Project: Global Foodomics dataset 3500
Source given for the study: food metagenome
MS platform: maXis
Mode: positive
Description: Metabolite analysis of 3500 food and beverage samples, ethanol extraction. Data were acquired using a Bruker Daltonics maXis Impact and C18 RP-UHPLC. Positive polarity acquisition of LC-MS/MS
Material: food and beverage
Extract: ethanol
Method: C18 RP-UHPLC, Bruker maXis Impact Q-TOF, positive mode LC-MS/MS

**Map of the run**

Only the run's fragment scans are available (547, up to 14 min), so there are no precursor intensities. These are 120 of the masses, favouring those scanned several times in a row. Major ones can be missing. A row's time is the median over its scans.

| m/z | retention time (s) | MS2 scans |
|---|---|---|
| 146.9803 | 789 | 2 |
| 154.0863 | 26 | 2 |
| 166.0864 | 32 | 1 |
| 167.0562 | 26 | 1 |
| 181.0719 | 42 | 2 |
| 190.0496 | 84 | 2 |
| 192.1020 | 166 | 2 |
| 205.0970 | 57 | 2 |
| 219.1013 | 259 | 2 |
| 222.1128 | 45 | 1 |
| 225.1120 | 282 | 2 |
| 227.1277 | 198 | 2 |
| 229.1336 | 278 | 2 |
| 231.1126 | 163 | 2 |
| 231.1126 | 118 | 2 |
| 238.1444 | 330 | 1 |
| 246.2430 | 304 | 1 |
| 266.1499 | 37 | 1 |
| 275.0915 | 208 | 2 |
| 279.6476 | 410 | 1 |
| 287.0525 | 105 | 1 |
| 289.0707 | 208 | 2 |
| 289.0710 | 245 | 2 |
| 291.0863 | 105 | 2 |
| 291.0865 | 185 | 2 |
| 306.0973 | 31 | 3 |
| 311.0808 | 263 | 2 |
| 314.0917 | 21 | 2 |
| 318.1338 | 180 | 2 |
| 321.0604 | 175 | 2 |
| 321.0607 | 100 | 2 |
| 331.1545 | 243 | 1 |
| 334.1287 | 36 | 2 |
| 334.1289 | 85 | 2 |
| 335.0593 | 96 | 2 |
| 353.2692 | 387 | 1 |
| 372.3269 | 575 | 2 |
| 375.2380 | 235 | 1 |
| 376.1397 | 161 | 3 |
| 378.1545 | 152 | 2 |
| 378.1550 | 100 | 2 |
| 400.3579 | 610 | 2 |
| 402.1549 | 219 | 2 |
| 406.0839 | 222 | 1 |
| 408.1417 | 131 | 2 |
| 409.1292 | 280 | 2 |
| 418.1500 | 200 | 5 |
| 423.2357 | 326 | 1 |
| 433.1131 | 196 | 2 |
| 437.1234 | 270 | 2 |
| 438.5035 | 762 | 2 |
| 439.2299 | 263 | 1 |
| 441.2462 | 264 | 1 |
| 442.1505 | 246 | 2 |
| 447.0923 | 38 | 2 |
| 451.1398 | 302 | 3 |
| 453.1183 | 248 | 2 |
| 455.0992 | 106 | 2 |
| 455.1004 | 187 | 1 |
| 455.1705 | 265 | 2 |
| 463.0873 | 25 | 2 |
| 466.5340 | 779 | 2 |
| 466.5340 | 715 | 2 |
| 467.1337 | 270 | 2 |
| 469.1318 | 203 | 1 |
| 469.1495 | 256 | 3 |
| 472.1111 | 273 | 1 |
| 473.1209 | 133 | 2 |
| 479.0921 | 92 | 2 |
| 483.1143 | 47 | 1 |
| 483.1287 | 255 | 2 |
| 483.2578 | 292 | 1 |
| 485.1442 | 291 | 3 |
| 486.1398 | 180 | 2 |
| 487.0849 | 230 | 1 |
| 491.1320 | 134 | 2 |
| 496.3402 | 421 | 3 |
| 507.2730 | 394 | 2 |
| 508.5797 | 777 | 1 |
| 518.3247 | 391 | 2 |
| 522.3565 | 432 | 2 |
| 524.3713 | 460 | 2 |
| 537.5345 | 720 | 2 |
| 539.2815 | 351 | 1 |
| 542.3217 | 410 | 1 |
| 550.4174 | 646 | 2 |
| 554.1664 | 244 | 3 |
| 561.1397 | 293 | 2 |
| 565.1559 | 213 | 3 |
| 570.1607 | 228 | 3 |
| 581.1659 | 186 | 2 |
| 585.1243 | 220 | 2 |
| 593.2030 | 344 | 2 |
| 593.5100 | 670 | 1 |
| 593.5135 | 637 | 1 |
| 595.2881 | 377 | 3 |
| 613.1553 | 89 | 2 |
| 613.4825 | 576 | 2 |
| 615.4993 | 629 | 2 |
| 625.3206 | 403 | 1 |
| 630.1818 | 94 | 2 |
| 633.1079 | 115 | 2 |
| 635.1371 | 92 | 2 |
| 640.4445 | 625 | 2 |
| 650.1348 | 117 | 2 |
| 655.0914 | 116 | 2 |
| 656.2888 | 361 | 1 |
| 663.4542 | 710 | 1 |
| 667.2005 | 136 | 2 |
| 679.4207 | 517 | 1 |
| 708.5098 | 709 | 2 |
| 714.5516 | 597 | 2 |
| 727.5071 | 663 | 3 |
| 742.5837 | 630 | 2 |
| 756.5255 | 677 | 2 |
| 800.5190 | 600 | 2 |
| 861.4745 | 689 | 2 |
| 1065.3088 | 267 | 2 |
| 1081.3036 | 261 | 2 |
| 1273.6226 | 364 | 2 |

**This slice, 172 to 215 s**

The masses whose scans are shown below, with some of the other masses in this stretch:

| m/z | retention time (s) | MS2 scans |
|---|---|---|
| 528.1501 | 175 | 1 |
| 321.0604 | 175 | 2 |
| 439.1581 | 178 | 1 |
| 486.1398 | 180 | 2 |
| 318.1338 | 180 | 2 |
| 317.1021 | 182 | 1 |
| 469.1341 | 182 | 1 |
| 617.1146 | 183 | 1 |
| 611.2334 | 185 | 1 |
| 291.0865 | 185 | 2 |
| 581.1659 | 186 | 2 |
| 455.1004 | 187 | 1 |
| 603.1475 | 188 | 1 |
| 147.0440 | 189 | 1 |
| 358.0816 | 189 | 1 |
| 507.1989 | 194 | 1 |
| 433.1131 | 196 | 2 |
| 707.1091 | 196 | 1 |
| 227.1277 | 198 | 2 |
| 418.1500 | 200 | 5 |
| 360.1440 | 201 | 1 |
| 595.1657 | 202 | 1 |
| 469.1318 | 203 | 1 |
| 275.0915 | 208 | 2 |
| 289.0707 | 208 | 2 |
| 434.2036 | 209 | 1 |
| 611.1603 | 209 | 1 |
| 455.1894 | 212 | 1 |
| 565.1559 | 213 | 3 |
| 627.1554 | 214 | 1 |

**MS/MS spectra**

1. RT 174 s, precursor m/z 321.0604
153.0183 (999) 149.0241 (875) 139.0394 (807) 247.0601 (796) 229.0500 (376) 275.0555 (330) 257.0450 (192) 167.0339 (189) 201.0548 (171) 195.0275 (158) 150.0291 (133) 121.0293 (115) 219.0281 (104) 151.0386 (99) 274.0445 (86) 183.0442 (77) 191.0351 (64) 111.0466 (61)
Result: [M+H]+ of C15H12O8; best candidate, uncertain: Dihydromyricetin, O=C1c2c(O)cc(O)cc2OC(c2cc(O)c(O)c(O)c2)C1O. Estimated probability 0.64. Class: Flavonoids.
Annotated peaks: 121.0293 C7H5O2+; 139.0394 C7H7O3+ (loss of C8H6O5); 149.0241 C8H5O3+ (loss of C7H8O5); 151.0386 C8H7O3+ (loss of C7H6O5); 153.0183 C7H5O4+ (loss of C8H8O4); 167.0339 C8H7O4+ (loss of C7H6O4); 183.0442 C12H7O2+ (loss of C3H6O6); 191.0351 C10H7O4+ (loss of C5H6O4); 201.0548 C12H9O3+ (loss of C3H4O5); 219.0281 C11H7O5+ (loss of C4H6O3); 229.0500 C13H9O4+ (loss of C2H4O4); 247.0601 C13H11O5+ (loss of C2H2O3); 257.0450 C14H9O5+ (loss of CH2O2 + H2O); 275.0555 C14H11O6+ (loss of CH2O2)
Chance of each structure for C15H12O8 [M+H]+: Dihydromyricetin, O=C1c2c(O)cc(O)cc2OC(c2cc(O)c(O)c(O)c2)C1O, p=0.64; O=C1C(O)c2c(O)cc(O)cc2OC1c1ccc(O)c(O)c1O, p=0.15; O=C1c2c(O)cc(O)cc2OC(c2cc(O)c(O)cc2O)C1O, p=0.05; O=C1c2c(O)cc(O)cc2OC(c2c(O)cc(O)cc2O)C1O, p=0.05; something else, p=0.11

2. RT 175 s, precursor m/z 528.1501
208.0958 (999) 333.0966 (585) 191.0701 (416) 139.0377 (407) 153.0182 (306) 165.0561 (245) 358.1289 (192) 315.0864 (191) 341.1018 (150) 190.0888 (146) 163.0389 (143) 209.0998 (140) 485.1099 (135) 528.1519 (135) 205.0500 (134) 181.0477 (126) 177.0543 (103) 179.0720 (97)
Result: Likely formula C26H25NO11 ([M+H]+, ion C26H26NO11+). Estimated probability 0.96. Class: Flavonoids.
Annotated peaks: 153.0182 C7H5O4+; 163.0389 C9H7O3+; 177.0543 C10H9O3+; 191.0701 C11H11O3+; 205.0500 C11H9O4+; 315.0864 C17H15O6+; 333.0966 C17H17O7+ (loss of C9H9NO4); 341.1018 C19H17O6+ (loss of C7H9NO5); 358.1289 C19H20NO6+ (loss of C7H6O5); 485.1099 C24H21O11+ (loss of C2H5N); 528.1519 C26H26NO11+ precursor
Chance of each structure for C26H25NO11 [M+H]+: O=C(OC1Cc2c(O)cc(O)c(C3CCCN3)c2OC1c1cc(O)c(O)c(O)c1)c1cc(O)c(O)c(O)c1 (in silico), p=0.16; O=C(OC1Cc2c(cc(O)c(C3CCCN3)c2O)OC1c1cc(O)c(O)c(O)c1)c1cc(O)c(O)c(O)c1 (in silico), p=0.04; something else, p=0.80

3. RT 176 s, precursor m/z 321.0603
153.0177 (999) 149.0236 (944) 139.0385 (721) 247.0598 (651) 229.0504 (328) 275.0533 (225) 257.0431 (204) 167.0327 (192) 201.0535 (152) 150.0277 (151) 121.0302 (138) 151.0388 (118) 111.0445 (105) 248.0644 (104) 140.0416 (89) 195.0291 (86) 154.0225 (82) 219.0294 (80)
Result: [M+H]+ of C15H12O8; best candidate, uncertain: Dihydromyricetin, O=C1c2c(O)cc(O)cc2OC(c2cc(O)c(O)c(O)c2)C1O. Estimated probability 0.64.
Annotated peaks: 111.0445 C6H7O2+; 139.0385 C7H7O3+ (loss of C8H6O5); 149.0236 C8H5O3+ (loss of C7H8O5); 151.0388 C8H7O3+ (loss of C7H6O5); 153.0177 C7H5O4+ (loss of C8H8O4); 195.0291 C9H7O5+ (loss of C6H6O3); 219.0294 C11H7O5+ (loss of C4H6O3); 229.0504 C13H9O4+ (loss of C2H4O4); 247.0598 C13H11O5+ (loss of C2H2O3)
Chance of each structure for C15H12O8 [M+H]+: Dihydromyricetin, O=C1c2c(O)cc(O)cc2OC(c2cc(O)c(O)c(O)c2)C1O, p=0.64; O=C1C(O)c2c(O)cc(O)cc2OC1c1ccc(O)c(O)c1O, p=0.15; O=C1c2c(O)cc(O)cc2OC(c2cc(O)c(O)cc2O)C1O, p=0.05; O=C1c2c(O)cc(O)cc2OC(c2c(O)cc(O)cc2O)C1O, p=0.05; something else, p=0.11

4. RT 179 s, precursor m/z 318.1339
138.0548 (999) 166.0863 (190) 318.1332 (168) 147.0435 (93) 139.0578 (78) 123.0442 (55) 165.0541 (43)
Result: Best ion formula, uncertain: C17H20NO5+. Estimated probability 0.69.
Annotated peaks: 123.0442 C7H7O2+ (loss of C10H13NO3); 138.0548 C7H8NO2+ (loss of C10H12O3); 147.0435 C9H7O2+ (loss of C8H13NO3); 165.0541 C9H9O3+ (loss of C8H11NO2); 166.0863 C9H12NO2+ (loss of C8H8O3); 318.1332 C17H20NO5+ precursor

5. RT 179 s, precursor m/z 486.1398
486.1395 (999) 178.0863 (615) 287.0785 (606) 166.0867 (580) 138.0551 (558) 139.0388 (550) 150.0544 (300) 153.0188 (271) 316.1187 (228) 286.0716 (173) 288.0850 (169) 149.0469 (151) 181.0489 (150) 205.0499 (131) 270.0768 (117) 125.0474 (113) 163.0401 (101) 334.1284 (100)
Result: Low-mass fragments fit 166.0867 C9H12NO2+, 139.0388 C7H7O3+, 138.0551 C7H8NO2+. No confident formula. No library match.

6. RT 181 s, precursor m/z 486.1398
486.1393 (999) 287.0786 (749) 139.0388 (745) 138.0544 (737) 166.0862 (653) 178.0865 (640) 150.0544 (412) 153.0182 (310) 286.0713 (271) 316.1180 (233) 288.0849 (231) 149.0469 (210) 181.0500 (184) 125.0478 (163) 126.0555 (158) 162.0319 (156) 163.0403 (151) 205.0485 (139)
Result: Low-mass fragments fit 126.0555 C6H8NO2+. No confident formula. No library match.

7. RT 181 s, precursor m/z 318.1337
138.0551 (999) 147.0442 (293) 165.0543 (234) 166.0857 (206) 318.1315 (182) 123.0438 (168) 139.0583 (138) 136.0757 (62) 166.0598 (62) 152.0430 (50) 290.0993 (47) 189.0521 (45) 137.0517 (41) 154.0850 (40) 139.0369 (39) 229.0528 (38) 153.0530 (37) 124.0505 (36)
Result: Best ion formula, uncertain: C17H20NO5+. Estimated probability 0.69.
Annotated peaks: 123.0438 C7H7O2+ (loss of C10H13NO3); 136.0757 C8H10NO+ (loss of C9H10O4); 138.0551 C7H8NO2+ (loss of C10H12O3); 147.0442 C9H7O2+ (loss of C8H13NO3); 165.0543 C9H9O3+ (loss of C8H11NO2); 166.0857 C9H12NO2+ (loss of C8H8O3); 318.1315 C17H20NO5+ precursor

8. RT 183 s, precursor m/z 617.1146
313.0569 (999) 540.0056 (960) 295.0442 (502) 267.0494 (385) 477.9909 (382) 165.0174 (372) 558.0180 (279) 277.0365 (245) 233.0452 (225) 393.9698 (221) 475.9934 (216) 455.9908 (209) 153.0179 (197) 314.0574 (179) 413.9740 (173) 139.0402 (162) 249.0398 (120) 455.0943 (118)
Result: Likely formula C28H24O16 ([M+H]+, ion C28H25O16+).

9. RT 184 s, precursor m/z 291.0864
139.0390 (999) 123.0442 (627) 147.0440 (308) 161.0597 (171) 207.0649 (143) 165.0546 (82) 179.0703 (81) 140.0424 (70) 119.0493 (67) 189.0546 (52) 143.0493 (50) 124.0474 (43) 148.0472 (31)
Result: [M+H]+ of epicatechin (C15H14O6); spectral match. Oc1cc(O)c2c(c1)OC(c1ccc(O)c(O)c1)C(O)C2 Alternative with the same formula: 3`,4,4`,5,7-Pentahydroxyflavan (Oc1cc(O)c2c(c1)OC(c1ccc(O)c(O)c1)CC2O).
Annotated peaks: 119.0493 C8H7O+ (loss of C7H8O5); 123.0442 C7H7O2+ (loss of C8H8O4); 139.0390 C7H7O3+ (loss of C8H8O3); 143.0493 C10H7O+ (loss of C5H8O5); 147.0440 C9H7O2+ (loss of C6H8O4); 161.0597 C10H9O2+ (loss of C5H6O4); 165.0546 C9H9O3+ (loss of C6H6O3); 179.0703 C10H11O3+ (loss of C5H4O3); 189.0546 C11H9O3+ (loss of C4H6O3); 207.0649 C11H11O4+ (loss of C4H4O2)

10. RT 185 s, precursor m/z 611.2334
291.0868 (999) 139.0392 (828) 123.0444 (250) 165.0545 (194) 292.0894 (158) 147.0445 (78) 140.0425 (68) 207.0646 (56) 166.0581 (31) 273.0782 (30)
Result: Best ion formula, uncertain: C29H39O14+. Estimated probability 0.76.
Annotated peaks: 123.0444 C7H7O2+; 139.0392 C7H7O3+; 147.0445 C9H7O2+; 165.0545 C9H9O3+; 207.0646 C11H11O4+; 291.0868 C15H15O6+

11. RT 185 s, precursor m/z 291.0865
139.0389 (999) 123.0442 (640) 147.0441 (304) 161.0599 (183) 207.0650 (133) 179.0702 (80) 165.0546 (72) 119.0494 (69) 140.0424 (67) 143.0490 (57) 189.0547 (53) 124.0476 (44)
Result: [M+H]+ of epicatechin (C15H14O6); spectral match. Oc1cc(O)c2c(c1)OC(c1ccc(O)c(O)c1)C(O)C2 Ambiguous: 3`,4,4`,5,7-Pentahydroxyflavan (Oc1cc(O)c2c(c1)OC(c1ccc(O)c(O)c1)CC2O) fits too.
Annotated peaks: 119.0494 C8H7O+ (loss of C7H8O5); 123.0442 C7H7O2+ (loss of C8H8O4); 139.0389 C7H7O3+ (loss of C8H8O3); 143.0490 C10H7O+ (loss of C5H8O5); 147.0441 C9H7O2+ (loss of C6H8O4); 161.0599 C10H9O2+ (loss of C5H6O4); 165.0546 C9H9O3+ (loss of C6H6O3); 179.0702 C10H11O3+ (loss of C5H4O3); 189.0547 C11H9O3+ (loss of C4H6O3); 207.0650 C11H11O4+ (loss of C4H4O2)

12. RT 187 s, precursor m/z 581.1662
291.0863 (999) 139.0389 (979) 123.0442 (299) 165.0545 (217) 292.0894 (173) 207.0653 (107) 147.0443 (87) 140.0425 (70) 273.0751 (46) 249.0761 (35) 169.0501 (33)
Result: Elutes with scan 9, and the two masses fit one molecule, C15H14O6, as [M+H]+ there and [2M+H]+ here. The ion is then C30H29O12+.
Annotated peaks: 123.0442 C7H7O2+; 139.0389 C7H7O3+; 147.0443 C9H7O2+; 165.0545 C9H9O3+; 207.0653 C11H11O4+; 273.0751 C15H13O5+; 291.0863 C15H15O6+

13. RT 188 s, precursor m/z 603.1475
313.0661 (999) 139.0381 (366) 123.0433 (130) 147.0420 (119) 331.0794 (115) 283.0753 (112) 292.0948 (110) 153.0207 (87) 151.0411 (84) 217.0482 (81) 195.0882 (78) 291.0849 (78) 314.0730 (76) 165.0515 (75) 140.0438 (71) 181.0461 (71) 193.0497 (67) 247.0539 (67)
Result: Comes out with scan 9, and together they fit one molecule, C15H14O6, as [M+H]+ there and [2M+Na]+ here. So this ion is probably C30H28NaO12+.
Annotated peaks: 123.0433 C7H7O2+; 147.0420 C7H8NaO2+; 165.0515 C7H10NaO3+; 193.0497 C10H9O4+; 217.0482 C10H10NaO4+; 283.0753 C20H11O2+; 291.0849 C13H16NaO6+; 292.0948 C15H16O6+•; 331.0794 C15H16NaO7+

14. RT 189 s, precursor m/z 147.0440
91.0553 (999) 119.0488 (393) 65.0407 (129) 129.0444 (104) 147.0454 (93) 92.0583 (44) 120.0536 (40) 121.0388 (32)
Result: Composition C9H7O2+; not identified further. May be an in-source fragment. Estimated probability 0.96.
Annotated peaks: 91.0553 C7H7+ (loss of C2O2); 119.0488 C8H7O+ (loss of CO); 147.0454 C9H7O2+ precursor

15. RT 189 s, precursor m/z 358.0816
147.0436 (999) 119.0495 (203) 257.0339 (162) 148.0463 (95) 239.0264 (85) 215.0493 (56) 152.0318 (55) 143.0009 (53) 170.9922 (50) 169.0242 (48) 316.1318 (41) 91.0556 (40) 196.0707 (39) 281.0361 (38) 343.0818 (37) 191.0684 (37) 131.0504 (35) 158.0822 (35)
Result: No confident formula. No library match.

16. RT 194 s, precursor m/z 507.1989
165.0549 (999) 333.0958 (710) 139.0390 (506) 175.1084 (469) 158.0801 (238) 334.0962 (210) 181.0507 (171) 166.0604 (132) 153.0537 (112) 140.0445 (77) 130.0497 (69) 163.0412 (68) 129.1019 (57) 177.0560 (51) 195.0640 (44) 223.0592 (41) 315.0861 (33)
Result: Likely formula C24H30N2O10 ([M+H]+, ion C24H31N2O10+). Estimated probability 0.79.
Annotated peaks: 129.1019 C6H13N2O+; 130.0497 C5H8NO3+; 139.0390 C7H7O3+; 165.0549 C9H9O3+; 175.1084 C7H15N2O3+; 181.0507 C9H9O4+

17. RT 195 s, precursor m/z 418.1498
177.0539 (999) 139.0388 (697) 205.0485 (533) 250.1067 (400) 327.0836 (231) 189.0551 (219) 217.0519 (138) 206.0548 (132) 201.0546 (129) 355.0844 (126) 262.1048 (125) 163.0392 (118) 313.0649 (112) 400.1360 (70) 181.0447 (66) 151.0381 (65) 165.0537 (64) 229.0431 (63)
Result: Likely CCN1C(=O)CCC1c1c(O)cc(O)c2c1OC(c1cc(O)c(O)c(O)c1)C(O)C2 or a close isomer (C21H23NO8, [M+H]+). A better scan would help confirm this. Estimated probability 0.80.
Annotated peaks: 139.0388 C7H7O3+; 163.0392 C9H7O3+; 177.0539 C10H9O3+; 189.0551 C11H9O3+; 201.0546 C12H9O3+; 250.1067 C13H16NO4+ (loss of C8H8O4)
Chance of each structure for C21H23NO8 [M+H]+: CCN1C(=O)CCC1c1c(O)cc(O)c2c1OC(c1cc(O)c(O)c(O)c1)C(O)C2, p=0.46; something else, p=0.54

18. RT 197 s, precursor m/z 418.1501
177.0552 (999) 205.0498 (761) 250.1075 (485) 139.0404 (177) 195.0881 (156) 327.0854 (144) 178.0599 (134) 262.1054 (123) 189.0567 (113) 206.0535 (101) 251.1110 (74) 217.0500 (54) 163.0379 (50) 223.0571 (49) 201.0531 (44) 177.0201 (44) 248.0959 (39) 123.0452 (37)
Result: [M+H]+ of C21H23NO8; best candidate, uncertain: CCN1C(=O)CCC1c1c(O)cc(O)c2c1OC(c1cc(O)c(O)c(O)c1)C(O)C2. Estimated probability 0.70.
Annotated peaks: 177.0552 C10H9O3+; 205.0498 C11H9O4+; 217.0500 C12H9O4+; 250.1075 C13H16NO4+ (loss of C8H8O4); 327.0854 C18H15O6+ (loss of C3H9NO2)
Chance of each structure for C21H23NO8 [M+H]+: CCN1C(=O)CCC1c1c(O)cc(O)c2c1OC(c1cc(O)c(O)c(O)c1)C(O)C2, p=0.70; something else, p=0.30

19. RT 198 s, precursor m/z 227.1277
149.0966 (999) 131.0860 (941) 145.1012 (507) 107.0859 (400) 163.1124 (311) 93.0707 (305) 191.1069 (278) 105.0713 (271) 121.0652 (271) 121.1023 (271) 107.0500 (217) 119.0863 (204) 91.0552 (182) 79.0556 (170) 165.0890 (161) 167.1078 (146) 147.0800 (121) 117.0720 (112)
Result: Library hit: 12-hydroxyjasmonic acid; C12H18O4; [M+H]+; O=C(O)CC1CCC(=O)C1CC=CCCO.
Annotated peaks: 91.0552 C7H7+ (loss of C5H12O4); 93.0707 C7H9+ (loss of C5H10O4); 107.0500 C7H7O+ (loss of C5H12O3); 107.0859 C8H11+ (loss of C4H8O4); 119.0863 C9H11+ (loss of C3H8O4); 121.0652 C8H9O+ (loss of C4H10O3); 121.1023 C9H13+ (loss of C3H6O4); 131.0860 C10H11+; 145.1012 C11H13+; 147.0800 C10H11O+; 149.0966 C10H13O+ (loss of C2H6O3); 163.1124 C11H15O+ (loss of CH2O2 + H2O); 167.1078 C10H15O2+ from *C1CCC(=O)C1CC=CCCO; 191.1069 C12H15O2+ (loss of 2 H2O)

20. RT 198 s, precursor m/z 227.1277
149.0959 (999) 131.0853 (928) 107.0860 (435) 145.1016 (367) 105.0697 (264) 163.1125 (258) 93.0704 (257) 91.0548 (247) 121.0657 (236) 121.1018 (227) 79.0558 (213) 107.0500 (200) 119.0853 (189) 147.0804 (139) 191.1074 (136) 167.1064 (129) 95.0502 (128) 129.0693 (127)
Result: Level 2: 12-hydroxyjasmonic acid | C12H18O4 | [M+H]+ | O=C(O)CC1CCC(=O)C1CC=CCCO Regioisomers cannot be ruled out by MS2.
Annotated peaks: 91.0548 C7H7+ (loss of C5H12O4); 93.0704 C7H9+ (loss of C5H10O4); 95.0502 C6H7O+ (loss of C6H12O3); 105.0697 C8H9+ (loss of C4H10O4); 107.0500 C7H7O+ (loss of C5H12O3); 107.0860 C8H11+ (loss of C4H8O4); 119.0853 C9H11+ (loss of C3H8O4); 121.0657 C8H9O+ (loss of C4H10O3); 121.1018 C9H13+ (loss of C3H6O4); 129.0693 C10H9+; 131.0853 C10H11+; 145.1016 C11H13+; 147.0804 C10H11O+; 149.0959 C10H13O+ (loss of C2H6O3); 163.1125 C11H15O+ (loss of CH2O2 + H2O); 167.1064 C10H15O2+ from *C1CCC(=O)C1CC=CCCO; 191.1074 C12H15O2+ (loss of 2 H2O)

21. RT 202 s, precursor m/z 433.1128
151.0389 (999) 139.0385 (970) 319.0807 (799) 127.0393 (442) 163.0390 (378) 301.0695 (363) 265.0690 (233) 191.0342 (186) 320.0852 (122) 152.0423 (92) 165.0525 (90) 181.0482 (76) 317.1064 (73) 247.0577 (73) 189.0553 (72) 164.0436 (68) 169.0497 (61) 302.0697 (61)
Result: Composition C21H21O10+; not identified further. Estimated probability 0.92.
Annotated peaks: 127.0393 C6H7O3+; 139.0385 C7H7O3+; 151.0389 C8H7O3+; 163.0390 C9H7O3+; 169.0497 C8H9O4+; 189.0553 C11H9O3+; 191.0342 C10H7O4+; 319.0807 C16H15O7+ (loss of C5H6O3)

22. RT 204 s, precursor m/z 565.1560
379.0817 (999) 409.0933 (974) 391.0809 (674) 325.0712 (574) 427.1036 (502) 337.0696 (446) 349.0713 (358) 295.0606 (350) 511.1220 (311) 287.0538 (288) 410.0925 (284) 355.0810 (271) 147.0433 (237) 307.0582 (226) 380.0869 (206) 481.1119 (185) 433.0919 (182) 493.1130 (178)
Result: Composition C26H29O14+; not identified further.

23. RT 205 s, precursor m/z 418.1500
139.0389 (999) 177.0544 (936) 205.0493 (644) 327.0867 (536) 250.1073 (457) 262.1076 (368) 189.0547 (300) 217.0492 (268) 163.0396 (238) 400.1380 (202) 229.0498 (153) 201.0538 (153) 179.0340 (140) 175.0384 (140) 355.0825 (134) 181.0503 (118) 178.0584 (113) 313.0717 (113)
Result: [M+H]+ of C21H23NO8. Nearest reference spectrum N-ethyl-2-pyrrolidinone substituted flavan-3-ols (three hydroxy groups on B-ring), CCN1C(=O)CCC1c1c(O)cc(O)c2c1OC(c1cc(O)c(O)c(O)c1)C(O)C2; the fit is partial, so an isomer is as likely.
Annotated peaks: 139.0389 C7H7O3+; 163.0396 C9H7O3+; 175.0384 C10H7O3+; 177.0544 C10H9O3+; 189.0547 C11H9O3+; 205.0493 C11H9O4+; 217.0492 C12H9O4+; 250.1073 C13H16NO4+ (loss of C8H8O4)

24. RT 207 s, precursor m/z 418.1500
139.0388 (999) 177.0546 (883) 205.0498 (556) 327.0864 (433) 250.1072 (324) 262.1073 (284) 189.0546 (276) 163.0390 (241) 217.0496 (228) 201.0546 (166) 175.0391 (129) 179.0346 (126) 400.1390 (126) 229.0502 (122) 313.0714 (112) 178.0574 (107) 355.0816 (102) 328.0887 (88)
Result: [M+H]+ of C21H23NO8. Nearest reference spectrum N-ethyl-2-pyrrolidinone substituted flavan-3-ols (three hydroxy groups on B-ring), CCN1C(=O)CCC1c1c(O)cc(O)c2c1OC(c1cc(O)c(O)c(O)c1)C(O)C2; the fit is partial, so an isomer is as likely.
Annotated peaks: 139.0388 C7H7O3+; 163.0390 C9H7O3+; 175.0391 C10H7O3+; 177.0546 C10H9O3+; 189.0546 C11H9O3+; 201.0546 C12H9O3+; 205.0498 C11H9O4+; 217.0496 C12H9O4+; 250.1072 C13H16NO4+ (loss of C8H8O4)

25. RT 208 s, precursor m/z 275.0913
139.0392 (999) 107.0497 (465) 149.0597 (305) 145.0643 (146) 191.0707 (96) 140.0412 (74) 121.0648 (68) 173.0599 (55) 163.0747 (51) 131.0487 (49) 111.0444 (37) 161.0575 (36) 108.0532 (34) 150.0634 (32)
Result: C15H14O5, seen as [M+H]+. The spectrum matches Afzelechin, Oc1ccc(C2Oc3cc(O)cc(O)c3CC2O)cc1 (MSI level 2).
Annotated peaks: 107.0497 C7H7O+ hydroxybenzyl; 111.0444 C6H7O2+ (loss of C9H8O3); 121.0648 C8H9O+ (loss of C7H6O4); 139.0392 C7H7O3+ (loss of C8H8O2); 145.0643 C10H9O+ (loss of C5H6O4); 149.0597 C9H9O2+ (loss of C6H6O3); 163.0747 C10H11O2+ (loss of C5H4O3); 173.0599 C11H9O2+ (loss of C4H6O3); 191.0707 C11H11O3+ (loss of C4H4O2)

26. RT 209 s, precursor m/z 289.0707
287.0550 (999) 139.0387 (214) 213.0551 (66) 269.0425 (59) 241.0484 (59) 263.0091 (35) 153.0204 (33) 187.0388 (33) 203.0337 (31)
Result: Likely formula C15H12O6 ([M+H]+, ion C15H13O6+).

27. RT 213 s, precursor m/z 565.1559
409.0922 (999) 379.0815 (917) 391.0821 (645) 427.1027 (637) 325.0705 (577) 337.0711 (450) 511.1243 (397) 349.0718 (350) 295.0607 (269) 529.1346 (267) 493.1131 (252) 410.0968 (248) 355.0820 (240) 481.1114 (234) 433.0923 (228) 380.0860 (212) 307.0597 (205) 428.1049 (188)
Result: Composition C26H29O14+; not identified further. Estimated probability 1.00. Class: Flavonoids.
Annotated peaks: 295.0607 C17H11O5+; 307.0597 C18H11O5+; 325.0705 C18H13O6+; 337.0711 C19H13O6+; 355.0820 C19H15O7+; 427.1027 C22H19O9+ (loss of C4H10O5); 433.0923 C24H17O8+; 493.1131 C26H21O10+; 511.1243 C26H23O11+ (loss of 3 H2O); 529.1346 C26H25O12+ (loss of 2 H2O)

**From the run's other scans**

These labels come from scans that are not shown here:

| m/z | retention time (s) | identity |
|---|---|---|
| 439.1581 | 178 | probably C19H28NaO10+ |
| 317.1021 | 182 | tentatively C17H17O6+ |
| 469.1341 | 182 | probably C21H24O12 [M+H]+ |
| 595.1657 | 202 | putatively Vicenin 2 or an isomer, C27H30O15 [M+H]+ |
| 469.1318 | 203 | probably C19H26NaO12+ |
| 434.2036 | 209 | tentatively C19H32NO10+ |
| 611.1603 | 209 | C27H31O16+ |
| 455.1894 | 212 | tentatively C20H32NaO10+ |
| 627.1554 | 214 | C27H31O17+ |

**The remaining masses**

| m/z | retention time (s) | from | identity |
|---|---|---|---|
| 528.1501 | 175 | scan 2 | probably C26H25NO11 [M+H]+ |
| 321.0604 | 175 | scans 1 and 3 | tentatively Dihydromyricetin, C15H12O8 [M+H]+ |
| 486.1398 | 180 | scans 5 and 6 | unlabelled |
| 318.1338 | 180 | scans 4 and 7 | tentatively C17H20NO5+ |
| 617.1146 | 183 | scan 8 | probably C28H24O16 [M+H]+ |
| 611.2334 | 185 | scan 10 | tentatively C29H39O14+ |
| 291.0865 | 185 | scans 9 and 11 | putatively epicatechin or an isomer, C15H14O6 [M+H]+ |
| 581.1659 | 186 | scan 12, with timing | probably [2M+H]+ of the molecule that gives 291.0865 (putatively epicatechin or an isomer) |
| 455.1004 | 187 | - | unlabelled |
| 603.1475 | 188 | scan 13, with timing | probably [2M+Na]+ of the molecule that gives 291.0865 (putatively epicatechin or an isomer) |
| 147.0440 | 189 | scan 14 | probably C9H7O2+ |
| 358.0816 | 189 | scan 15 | unlabelled |
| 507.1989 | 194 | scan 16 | probably C24H30N2O10 [M+H]+ |
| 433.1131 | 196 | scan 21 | C21H21O10+ |
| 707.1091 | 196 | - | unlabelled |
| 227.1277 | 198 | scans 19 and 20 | putatively 12-hydroxyjasmonic acid, C12H18O4 [M+H]+ |
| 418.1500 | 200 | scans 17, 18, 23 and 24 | likely CCN1C(=O)CCC1c1c(O)cc(O)c2c1OC(c1cc(O)c(O)c(O)c1)C(O)C2 or an isomer, C21H23NO8 [M+H]+ |
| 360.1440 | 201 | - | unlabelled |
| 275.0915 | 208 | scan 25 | putatively Afzelechin, C15H14O5 [M+H]+ |
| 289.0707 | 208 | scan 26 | probably C15H12O6 [M+H]+ |
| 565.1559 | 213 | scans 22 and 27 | probably C26H29O14+ |

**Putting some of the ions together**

- At 185 s, 3 masses probably come from one molecule, putatively epicatechin or an isomer (C15H14O6): 291.0865 [M+H]+, 581.1659 [2M+H]+ and 603.1475 [2M+Na]+.